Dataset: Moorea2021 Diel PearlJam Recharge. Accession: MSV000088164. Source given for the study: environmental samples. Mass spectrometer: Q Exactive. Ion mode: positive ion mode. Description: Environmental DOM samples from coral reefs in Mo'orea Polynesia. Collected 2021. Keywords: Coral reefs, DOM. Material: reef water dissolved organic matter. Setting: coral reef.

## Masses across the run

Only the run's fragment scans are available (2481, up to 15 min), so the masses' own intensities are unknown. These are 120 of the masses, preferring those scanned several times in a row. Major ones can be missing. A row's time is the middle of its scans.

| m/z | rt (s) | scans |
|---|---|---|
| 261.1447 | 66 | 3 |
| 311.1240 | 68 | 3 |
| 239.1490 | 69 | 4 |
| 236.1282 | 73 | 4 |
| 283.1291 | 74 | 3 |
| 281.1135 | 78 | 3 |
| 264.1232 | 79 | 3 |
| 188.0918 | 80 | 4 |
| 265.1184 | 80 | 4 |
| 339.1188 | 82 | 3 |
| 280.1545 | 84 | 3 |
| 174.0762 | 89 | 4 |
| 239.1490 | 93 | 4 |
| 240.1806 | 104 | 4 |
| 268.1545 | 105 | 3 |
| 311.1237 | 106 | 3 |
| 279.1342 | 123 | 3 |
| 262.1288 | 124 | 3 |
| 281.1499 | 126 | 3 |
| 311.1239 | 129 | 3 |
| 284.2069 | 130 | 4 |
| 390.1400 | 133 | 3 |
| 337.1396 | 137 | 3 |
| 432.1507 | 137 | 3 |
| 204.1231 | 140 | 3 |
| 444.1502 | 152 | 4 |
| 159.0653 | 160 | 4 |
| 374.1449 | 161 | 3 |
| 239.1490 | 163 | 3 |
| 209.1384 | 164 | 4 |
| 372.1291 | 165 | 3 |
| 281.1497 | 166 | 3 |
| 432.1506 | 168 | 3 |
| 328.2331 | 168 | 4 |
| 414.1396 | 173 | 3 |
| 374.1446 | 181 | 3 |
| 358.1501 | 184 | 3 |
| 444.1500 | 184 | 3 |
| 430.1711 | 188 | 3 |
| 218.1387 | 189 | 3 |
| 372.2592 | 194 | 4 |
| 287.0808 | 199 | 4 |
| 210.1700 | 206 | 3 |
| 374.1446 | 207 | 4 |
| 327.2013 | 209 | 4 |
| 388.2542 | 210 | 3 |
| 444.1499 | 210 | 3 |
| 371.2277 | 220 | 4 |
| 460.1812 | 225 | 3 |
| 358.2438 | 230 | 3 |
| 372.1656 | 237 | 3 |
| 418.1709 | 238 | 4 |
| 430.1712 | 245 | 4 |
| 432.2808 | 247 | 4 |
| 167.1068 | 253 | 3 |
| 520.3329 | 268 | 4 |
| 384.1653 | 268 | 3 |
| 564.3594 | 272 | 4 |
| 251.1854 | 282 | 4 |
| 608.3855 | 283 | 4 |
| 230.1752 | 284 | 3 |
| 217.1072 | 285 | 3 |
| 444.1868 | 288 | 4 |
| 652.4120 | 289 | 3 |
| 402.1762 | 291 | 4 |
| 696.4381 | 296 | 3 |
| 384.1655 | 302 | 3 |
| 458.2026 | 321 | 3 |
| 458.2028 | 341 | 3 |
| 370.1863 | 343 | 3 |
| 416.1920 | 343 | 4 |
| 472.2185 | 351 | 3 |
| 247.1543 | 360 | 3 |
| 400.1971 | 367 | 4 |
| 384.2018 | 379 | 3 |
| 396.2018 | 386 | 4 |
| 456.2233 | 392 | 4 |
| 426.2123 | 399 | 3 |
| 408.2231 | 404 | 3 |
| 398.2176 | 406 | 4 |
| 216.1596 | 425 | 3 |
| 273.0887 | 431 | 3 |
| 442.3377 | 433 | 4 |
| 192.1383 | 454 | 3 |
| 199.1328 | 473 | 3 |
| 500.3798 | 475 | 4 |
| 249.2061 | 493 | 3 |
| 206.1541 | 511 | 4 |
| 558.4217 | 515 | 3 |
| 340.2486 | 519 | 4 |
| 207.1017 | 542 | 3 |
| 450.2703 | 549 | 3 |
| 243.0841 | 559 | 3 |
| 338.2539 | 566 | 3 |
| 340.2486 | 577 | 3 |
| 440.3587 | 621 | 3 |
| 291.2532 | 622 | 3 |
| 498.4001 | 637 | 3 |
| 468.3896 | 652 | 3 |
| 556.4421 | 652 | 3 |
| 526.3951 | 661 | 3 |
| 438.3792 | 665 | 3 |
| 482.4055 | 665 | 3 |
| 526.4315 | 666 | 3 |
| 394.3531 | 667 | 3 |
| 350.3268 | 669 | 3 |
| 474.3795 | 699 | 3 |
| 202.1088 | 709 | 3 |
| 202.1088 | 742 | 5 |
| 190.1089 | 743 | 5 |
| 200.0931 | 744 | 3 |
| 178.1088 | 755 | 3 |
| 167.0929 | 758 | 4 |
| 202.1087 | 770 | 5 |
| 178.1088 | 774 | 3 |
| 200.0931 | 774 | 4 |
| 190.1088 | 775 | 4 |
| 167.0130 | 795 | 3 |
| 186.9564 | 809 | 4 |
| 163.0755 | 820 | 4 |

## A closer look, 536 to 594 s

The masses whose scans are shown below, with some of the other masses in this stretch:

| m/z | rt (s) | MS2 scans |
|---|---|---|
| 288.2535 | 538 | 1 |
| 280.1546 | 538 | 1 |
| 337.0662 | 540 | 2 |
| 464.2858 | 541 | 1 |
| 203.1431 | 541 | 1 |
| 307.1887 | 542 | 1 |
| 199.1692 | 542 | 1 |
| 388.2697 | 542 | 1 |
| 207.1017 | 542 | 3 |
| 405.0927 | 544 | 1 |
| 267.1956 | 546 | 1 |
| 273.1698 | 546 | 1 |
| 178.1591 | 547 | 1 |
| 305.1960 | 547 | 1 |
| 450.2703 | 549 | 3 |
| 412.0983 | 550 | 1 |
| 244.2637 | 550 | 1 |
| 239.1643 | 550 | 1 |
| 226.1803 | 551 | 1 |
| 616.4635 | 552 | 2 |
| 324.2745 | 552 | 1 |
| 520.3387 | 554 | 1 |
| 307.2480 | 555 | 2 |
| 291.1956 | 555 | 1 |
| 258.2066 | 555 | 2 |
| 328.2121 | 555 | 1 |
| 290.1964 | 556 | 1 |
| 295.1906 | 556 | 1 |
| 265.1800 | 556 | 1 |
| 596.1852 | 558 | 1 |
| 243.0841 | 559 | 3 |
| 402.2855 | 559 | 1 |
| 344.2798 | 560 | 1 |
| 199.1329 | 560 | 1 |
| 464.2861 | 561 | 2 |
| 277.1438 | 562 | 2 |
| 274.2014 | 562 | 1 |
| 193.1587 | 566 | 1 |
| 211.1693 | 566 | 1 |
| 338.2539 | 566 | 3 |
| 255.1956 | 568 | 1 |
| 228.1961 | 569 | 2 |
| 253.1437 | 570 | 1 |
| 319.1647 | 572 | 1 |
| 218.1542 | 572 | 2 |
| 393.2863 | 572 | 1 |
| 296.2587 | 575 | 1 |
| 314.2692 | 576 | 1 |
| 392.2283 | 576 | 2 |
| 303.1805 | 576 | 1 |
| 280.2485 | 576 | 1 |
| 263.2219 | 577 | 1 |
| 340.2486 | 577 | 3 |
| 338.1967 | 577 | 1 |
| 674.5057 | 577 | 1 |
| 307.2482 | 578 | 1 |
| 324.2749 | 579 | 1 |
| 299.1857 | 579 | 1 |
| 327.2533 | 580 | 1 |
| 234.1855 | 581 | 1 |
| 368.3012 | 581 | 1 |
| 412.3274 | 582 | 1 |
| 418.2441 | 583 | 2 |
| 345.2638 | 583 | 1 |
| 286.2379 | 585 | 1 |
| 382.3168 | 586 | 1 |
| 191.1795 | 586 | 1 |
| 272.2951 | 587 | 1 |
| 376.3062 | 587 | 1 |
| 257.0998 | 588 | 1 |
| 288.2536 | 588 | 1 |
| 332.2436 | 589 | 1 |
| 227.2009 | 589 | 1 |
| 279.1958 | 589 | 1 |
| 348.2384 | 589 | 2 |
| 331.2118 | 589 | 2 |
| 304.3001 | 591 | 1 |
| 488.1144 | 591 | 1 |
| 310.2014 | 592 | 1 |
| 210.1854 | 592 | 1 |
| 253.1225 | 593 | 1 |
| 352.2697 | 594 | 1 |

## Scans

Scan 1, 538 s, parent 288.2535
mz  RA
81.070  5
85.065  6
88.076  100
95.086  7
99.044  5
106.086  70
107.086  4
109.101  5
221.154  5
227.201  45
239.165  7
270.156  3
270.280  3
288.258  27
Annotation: Ion C16H34NO3+, likely [M+H]+ of C16H33NO3; structure open.
Candidates for C16H33NO3 [M+H]+, with the chance of each:
0.32 Lauryl diethanolamide, CCCCCCCCCCCC(=O)N(CCO)CCO
0.68 something else

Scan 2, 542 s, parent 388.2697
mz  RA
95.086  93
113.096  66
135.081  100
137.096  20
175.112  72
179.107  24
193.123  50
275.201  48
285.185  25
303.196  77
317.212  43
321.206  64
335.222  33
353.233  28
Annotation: Ion C20H38NO6+, likely [M+NH4]+ of C20H34O6; structure open.

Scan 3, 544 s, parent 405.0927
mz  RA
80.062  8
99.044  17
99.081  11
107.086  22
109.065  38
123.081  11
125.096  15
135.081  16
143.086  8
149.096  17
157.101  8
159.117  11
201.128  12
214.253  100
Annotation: Small ions: 149.096 C10H13O+, 135.081 C9H11O+, 109.065 C7H9O+, 107.086 C8H11+, 99.044 C5H7O2+. Formula: undetermined. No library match.

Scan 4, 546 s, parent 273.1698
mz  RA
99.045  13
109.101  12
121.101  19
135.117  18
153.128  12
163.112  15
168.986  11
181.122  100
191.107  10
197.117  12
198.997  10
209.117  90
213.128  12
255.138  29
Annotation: Ion C14H25O5+, likely [M+H]+ of C14H24O5; structure open.
Candidates for C14H24O5 [M+H]+, with the chance of each:
0.10 dimethyl 4-oxododecanedioate, COC(=O)CCCCCCCC(=O)CCC(=O)OC
0.90 something else

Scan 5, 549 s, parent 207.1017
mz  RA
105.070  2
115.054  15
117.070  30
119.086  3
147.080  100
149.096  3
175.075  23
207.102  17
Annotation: Composition C12H15O3+; not identified further.

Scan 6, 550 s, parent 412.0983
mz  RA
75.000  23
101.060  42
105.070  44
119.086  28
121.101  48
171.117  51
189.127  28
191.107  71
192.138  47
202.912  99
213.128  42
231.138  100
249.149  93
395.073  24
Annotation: Neutral losses: NH3 to 395.073. Small ions: 171.117 C13H15+, 121.101 C9H13+, 119.086 C9H11+, 105.070 C8H9+, 101.060 C5H9O2+. Formula: undetermined. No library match.

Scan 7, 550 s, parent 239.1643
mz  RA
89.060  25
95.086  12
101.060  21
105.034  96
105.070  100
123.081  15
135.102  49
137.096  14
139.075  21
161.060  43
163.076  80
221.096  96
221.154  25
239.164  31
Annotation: Neutral losses: H2O to 221.154. Ion C14H23O3+, likely [M+H]+ of C14H22O3; structure open.

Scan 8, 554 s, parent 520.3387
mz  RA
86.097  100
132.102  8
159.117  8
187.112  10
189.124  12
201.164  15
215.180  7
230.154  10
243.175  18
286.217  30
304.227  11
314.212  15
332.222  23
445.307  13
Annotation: Neutral losses: C2H5NO2 to 445.307. Ion C28H46N3O6+, likely [M+H]+ of C28H45N3O6; structure open.

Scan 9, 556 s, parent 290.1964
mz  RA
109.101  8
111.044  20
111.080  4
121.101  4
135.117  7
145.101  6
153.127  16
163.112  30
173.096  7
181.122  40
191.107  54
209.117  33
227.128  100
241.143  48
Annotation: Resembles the [M+NH4]+ spectrum of 4-Oxododecanedioic acid (O=C(O)CCCCCCCC(=O)CCC(=O)O, m/z 262.1649); the precursor differs by +C2H4. 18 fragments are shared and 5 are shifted. That gives C14H24O5 ([M+NH4]+). Treat the relationship as a lead only.

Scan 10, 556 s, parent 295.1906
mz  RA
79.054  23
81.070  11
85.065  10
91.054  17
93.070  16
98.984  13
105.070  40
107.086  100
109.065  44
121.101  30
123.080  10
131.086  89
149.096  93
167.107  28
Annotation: Composition C17H27O4+; not identified further.

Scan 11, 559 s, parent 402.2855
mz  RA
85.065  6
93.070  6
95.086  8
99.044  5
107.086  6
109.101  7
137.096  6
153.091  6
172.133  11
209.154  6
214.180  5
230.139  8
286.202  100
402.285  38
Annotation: Composition C21H40NO6+; not identified further.

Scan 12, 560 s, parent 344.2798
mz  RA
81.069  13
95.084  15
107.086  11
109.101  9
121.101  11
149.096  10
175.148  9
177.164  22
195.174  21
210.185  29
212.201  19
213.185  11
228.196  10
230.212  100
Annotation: Composition C19H38NO4+; not identified further.

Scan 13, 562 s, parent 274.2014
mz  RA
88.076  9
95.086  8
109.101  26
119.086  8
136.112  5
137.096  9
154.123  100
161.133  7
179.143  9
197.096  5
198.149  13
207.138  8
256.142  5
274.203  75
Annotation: Small ions: 154.123 C9H16NO+, 109.101 C8H13+, 95.086 C7H11+, 88.076 C4H10NO+. Ranked ion formulas (unconfirmed): C14H28NO4+ 0.85. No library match.

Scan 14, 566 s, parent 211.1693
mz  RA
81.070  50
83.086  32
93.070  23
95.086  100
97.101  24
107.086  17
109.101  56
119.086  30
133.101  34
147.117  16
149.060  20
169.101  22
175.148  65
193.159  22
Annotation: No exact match. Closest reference: 3-hydroxylauric acid, CCCCCCCCCC(O)CC(=O)O ([M+H-H2O]+ 199.1693), shifted by +12.0000 (+C). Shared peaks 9, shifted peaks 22. That gives C13H23O2+. Treat the relationship as a lead only.

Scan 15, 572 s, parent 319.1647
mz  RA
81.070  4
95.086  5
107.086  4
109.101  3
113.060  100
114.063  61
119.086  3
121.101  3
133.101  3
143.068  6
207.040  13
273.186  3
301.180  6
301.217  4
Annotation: Small ions: 113.060 C6H9O2+, 95.086 C7H11+. Formula: undetermined. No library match.

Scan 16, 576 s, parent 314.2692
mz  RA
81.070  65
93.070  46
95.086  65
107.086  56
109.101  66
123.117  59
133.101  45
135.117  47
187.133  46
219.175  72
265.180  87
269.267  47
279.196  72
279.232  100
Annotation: Neutral losses: H2O + NH3 to 279.232. Tentative composition C18H36NO3+.

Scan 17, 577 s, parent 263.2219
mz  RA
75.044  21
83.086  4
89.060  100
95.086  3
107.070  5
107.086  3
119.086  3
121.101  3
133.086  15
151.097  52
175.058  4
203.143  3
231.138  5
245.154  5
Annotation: Ion C14H31O4+, likely [M+H]+ of C14H30O4; structure open.
Candidates for C14H30O4 [M+H]+, with the chance of each:
0.20 2-[2-(2-octoxyethoxy)ethoxy]ethanol, CCCCCCCCOCCOCCOCCO
0.80 something else

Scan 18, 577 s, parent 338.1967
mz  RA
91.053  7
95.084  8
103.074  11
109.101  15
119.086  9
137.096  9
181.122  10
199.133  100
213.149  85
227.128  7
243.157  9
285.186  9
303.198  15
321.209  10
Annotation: Tentative composition C18H28NO5+.

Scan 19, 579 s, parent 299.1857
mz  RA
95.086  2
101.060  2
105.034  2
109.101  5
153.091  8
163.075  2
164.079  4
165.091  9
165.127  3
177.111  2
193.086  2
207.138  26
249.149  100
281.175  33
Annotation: Composition C16H27O5+; not identified further.

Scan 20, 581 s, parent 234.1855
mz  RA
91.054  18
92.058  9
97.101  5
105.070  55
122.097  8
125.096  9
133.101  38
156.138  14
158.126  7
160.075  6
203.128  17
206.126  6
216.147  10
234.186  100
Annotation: Ion C15H24NO+, likely [M+H]+ of C15H23NO; structure open.

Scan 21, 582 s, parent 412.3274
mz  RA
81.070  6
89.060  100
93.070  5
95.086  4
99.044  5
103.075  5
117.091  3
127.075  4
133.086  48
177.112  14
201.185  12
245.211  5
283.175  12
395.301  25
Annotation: Ion C20H46NO7+, likely [M+NH4]+ of C20H42O7; structure open. Likely class: Organooxygen compounds.
Candidates for C20H42O7 [M+NH4]+, with the chance of each:
0.38 CCCCCCCCOCCOCCOCCOCCOCCOCCO
0.04 CCCCC(CC)COCCOCCOCCOCCOCCOCCO
0.58 something else

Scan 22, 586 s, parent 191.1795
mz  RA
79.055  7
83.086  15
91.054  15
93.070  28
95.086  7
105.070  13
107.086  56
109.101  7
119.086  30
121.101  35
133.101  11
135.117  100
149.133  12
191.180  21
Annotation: Composition C14H23+; not identified further.

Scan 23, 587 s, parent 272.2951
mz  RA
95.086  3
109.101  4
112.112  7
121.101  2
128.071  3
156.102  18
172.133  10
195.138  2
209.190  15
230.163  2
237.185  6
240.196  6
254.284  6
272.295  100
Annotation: Neutral losses: H2O to 254.284. Formula: undetermined. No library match.

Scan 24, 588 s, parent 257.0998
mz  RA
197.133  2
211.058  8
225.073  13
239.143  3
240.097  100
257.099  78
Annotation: Ion C16H17OS+, likely [M+H]+ of C16H16OS; structure open.
Candidates for C16H16OS [M+H]+, with the chance of each:
0.04 3-ethyl-8-methyl-6H-benzo[c]thiochromene 5-oxide, CCc1ccc2c(c1)S(=O)Cc1cc(C)ccc1-2
0.03 2,9,9-trimethylthioxanthene 10-oxide, Cc1ccc2c(c1)C(C)(C)c1ccccc1S2=O
0.03 CCc1ccc2c(c1)S(=O)c1cc(CC)ccc1-2 (in silico)
0.90 something else

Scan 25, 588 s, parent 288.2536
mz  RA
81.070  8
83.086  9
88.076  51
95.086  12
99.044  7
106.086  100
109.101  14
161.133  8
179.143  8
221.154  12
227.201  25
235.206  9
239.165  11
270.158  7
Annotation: Ion C16H34NO3+, likely [M+H]+ of C16H33NO3; structure open.
Candidates for C16H33NO3 [M+H]+, with the chance of each:
0.48 Lauryl diethanolamide, CCCCCCCCCCCC(=O)N(CCO)CCO
0.52 something else

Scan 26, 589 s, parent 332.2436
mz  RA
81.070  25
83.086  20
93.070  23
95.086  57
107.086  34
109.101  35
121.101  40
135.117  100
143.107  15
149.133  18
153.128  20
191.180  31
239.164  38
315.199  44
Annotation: Tentative composition C17H34NO5+.

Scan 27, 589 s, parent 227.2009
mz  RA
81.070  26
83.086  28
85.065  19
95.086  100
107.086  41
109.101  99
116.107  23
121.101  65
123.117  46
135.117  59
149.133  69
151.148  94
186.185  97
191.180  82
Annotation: Ion C14H27O2+, likely [M+H]+ of C14H26O2; structure open.

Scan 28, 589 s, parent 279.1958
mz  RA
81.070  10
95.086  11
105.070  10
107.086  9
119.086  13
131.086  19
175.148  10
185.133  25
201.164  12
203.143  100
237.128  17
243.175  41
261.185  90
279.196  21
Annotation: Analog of parthenolide (C=C1C(=O)OC2C1CCC(C)=CCCC1(C)OC21); mass difference +30.0470, +C2H6. (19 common, 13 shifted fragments) Formula C17H26O3, [M+H]+. Treat the relationship as a lead only.

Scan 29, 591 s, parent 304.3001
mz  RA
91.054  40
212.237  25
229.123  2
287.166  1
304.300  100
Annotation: Composition C21H38N+; not identified further. Likely class: Benzene and substituted derivatives.

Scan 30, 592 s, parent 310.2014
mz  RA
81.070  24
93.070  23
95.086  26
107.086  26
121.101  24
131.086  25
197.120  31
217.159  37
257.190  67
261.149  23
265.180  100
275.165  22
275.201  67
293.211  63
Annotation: Composition C17H28NO4+; not identified further.

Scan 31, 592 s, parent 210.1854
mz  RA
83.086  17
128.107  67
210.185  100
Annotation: Ion C13H24NO+, likely [M+H]+ of C13H23NO; structure open.

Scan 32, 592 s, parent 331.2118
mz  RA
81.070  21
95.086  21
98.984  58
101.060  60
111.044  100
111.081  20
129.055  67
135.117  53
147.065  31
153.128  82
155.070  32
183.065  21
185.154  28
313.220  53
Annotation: Ion C17H31O6+, likely [M+H]+ of C17H30O6; structure open. Likely class: Fatty Acyls.

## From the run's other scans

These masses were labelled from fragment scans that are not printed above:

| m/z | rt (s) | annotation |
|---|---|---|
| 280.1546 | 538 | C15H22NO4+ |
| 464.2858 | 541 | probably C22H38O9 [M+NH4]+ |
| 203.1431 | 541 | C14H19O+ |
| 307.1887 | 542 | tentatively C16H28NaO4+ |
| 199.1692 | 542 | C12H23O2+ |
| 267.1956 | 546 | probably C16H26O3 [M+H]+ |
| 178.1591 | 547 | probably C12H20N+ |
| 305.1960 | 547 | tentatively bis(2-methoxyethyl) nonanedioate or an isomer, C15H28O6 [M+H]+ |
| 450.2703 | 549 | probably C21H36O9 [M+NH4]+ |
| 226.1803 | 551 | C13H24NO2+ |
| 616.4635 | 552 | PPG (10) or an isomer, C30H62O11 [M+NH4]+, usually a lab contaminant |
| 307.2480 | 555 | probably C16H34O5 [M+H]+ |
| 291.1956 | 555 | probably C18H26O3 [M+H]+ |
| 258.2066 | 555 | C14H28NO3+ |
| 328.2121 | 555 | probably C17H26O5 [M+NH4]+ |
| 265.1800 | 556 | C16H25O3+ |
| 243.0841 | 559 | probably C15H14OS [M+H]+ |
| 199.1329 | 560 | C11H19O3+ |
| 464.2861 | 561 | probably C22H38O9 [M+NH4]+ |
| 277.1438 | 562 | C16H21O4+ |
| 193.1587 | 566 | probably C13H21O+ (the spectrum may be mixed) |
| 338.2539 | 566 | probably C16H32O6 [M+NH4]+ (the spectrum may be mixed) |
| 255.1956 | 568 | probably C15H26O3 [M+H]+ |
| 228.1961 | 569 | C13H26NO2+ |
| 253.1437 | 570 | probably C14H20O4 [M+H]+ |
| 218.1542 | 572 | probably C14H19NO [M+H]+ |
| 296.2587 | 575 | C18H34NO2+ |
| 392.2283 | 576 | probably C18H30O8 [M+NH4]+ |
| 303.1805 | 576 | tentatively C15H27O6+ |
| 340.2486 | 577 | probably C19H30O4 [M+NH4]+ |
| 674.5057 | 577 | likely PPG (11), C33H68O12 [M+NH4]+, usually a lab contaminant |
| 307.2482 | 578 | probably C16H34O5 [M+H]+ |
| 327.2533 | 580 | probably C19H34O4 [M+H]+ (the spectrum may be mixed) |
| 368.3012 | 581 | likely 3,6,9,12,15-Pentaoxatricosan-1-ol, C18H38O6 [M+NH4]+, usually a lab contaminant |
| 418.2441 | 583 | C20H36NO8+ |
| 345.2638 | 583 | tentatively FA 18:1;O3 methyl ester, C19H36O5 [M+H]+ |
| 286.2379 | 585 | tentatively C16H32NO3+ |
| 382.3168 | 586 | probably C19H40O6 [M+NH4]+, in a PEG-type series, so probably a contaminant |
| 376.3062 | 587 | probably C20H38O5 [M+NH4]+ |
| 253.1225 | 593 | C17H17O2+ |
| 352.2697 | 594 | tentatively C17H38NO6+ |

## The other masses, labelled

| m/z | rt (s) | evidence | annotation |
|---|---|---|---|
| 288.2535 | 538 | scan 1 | probably C16H33NO3 [M+H]+ |
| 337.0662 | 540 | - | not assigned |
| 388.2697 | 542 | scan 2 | probably C20H34O6 [M+NH4]+ |
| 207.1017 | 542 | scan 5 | C12H15O3+ |
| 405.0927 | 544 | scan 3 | not assigned |
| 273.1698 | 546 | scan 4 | probably C14H24O5 [M+H]+ |
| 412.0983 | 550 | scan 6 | not assigned |
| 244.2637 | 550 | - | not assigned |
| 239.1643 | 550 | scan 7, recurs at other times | probably C14H22O3 [M+H]+ (perhaps background, or a peak's tail) |
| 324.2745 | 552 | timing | probably [M+NH4]+ of the molecule that gives 307.2480 (C16H34O5) |
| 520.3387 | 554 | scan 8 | probably C28H45N3O6 [M+H]+ |
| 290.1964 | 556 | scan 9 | probably C14H24O5 [M+NH4]+ |
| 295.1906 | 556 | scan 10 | C17H27O4+ |
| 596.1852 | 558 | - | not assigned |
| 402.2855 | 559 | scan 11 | C21H40NO6+ |
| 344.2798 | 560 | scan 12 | C19H38NO4+ |
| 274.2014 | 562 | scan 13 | not assigned |
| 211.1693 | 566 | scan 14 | C13H23O2+ |
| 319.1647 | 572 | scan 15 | not assigned |
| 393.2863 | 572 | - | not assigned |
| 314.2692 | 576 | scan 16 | tentatively C18H36NO3+ |
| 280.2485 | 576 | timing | probably [M+NH4]+ of the molecule that gives 263.2219 (C14H30O4) |
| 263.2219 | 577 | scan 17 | probably C14H30O4 [M+H]+ |
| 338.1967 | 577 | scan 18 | tentatively C18H28NO5+ |
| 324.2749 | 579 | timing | probably [M+NH4]+ of the molecule that gives 307.2482 (C16H34O5) |
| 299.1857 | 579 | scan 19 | C16H27O5+ |
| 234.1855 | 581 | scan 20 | probably C15H23NO [M+H]+ |
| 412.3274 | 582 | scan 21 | probably C20H42O7 [M+NH4]+, in a PEG-type series, so probably a contaminant |
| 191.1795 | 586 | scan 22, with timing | probably [M+H-2H2O]+ of the molecule that gives 227.2009 (C14H26O2) |
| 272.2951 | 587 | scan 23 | not assigned |
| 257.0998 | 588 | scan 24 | probably C16H16OS [M+H]+ |
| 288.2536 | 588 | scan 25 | probably C16H33NO3 [M+H]+ |
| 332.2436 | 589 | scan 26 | tentatively C17H34NO5+ |
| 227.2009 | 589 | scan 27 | probably C14H26O2 [M+H]+ |
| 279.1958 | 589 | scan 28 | probably C17H26O3 [M+H]+ |
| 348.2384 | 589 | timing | probably [M+NH4]+ of the molecule that gives 331.2118 (C17H30O6) |
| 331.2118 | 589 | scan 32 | probably C17H30O6 [M+H]+ |
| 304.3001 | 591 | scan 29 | C21H38N+ |
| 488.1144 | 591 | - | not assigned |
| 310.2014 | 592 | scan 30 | C17H28NO4+ |
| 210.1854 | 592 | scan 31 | probably C13H23NO [M+H]+ |

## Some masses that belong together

- At 555 s, 2 masses probably come from one molecule, C16H34O5: 307.2480 [M+H]+ and 324.2745 [M+NH4]+.
- At 577 s, 2 masses probably come from one molecule, C14H30O4: 263.2219 [M+H]+ and 280.2485 [M+NH4]+.
- At 578 s, 2 masses probably come from one molecule, C16H34O5: 307.2482 [M+H]+ and 324.2749 [M+NH4]+.
- At 589 s, 2 masses probably come from one molecule, C14H26O2: 227.2009 [M+H]+ and 191.1795 [M+H-2H2O]+.
- At 589 s, 2 masses probably come from one molecule, C17H30O6: 331.2118 [M+H]+ and 348.2384 [M+NH4]+.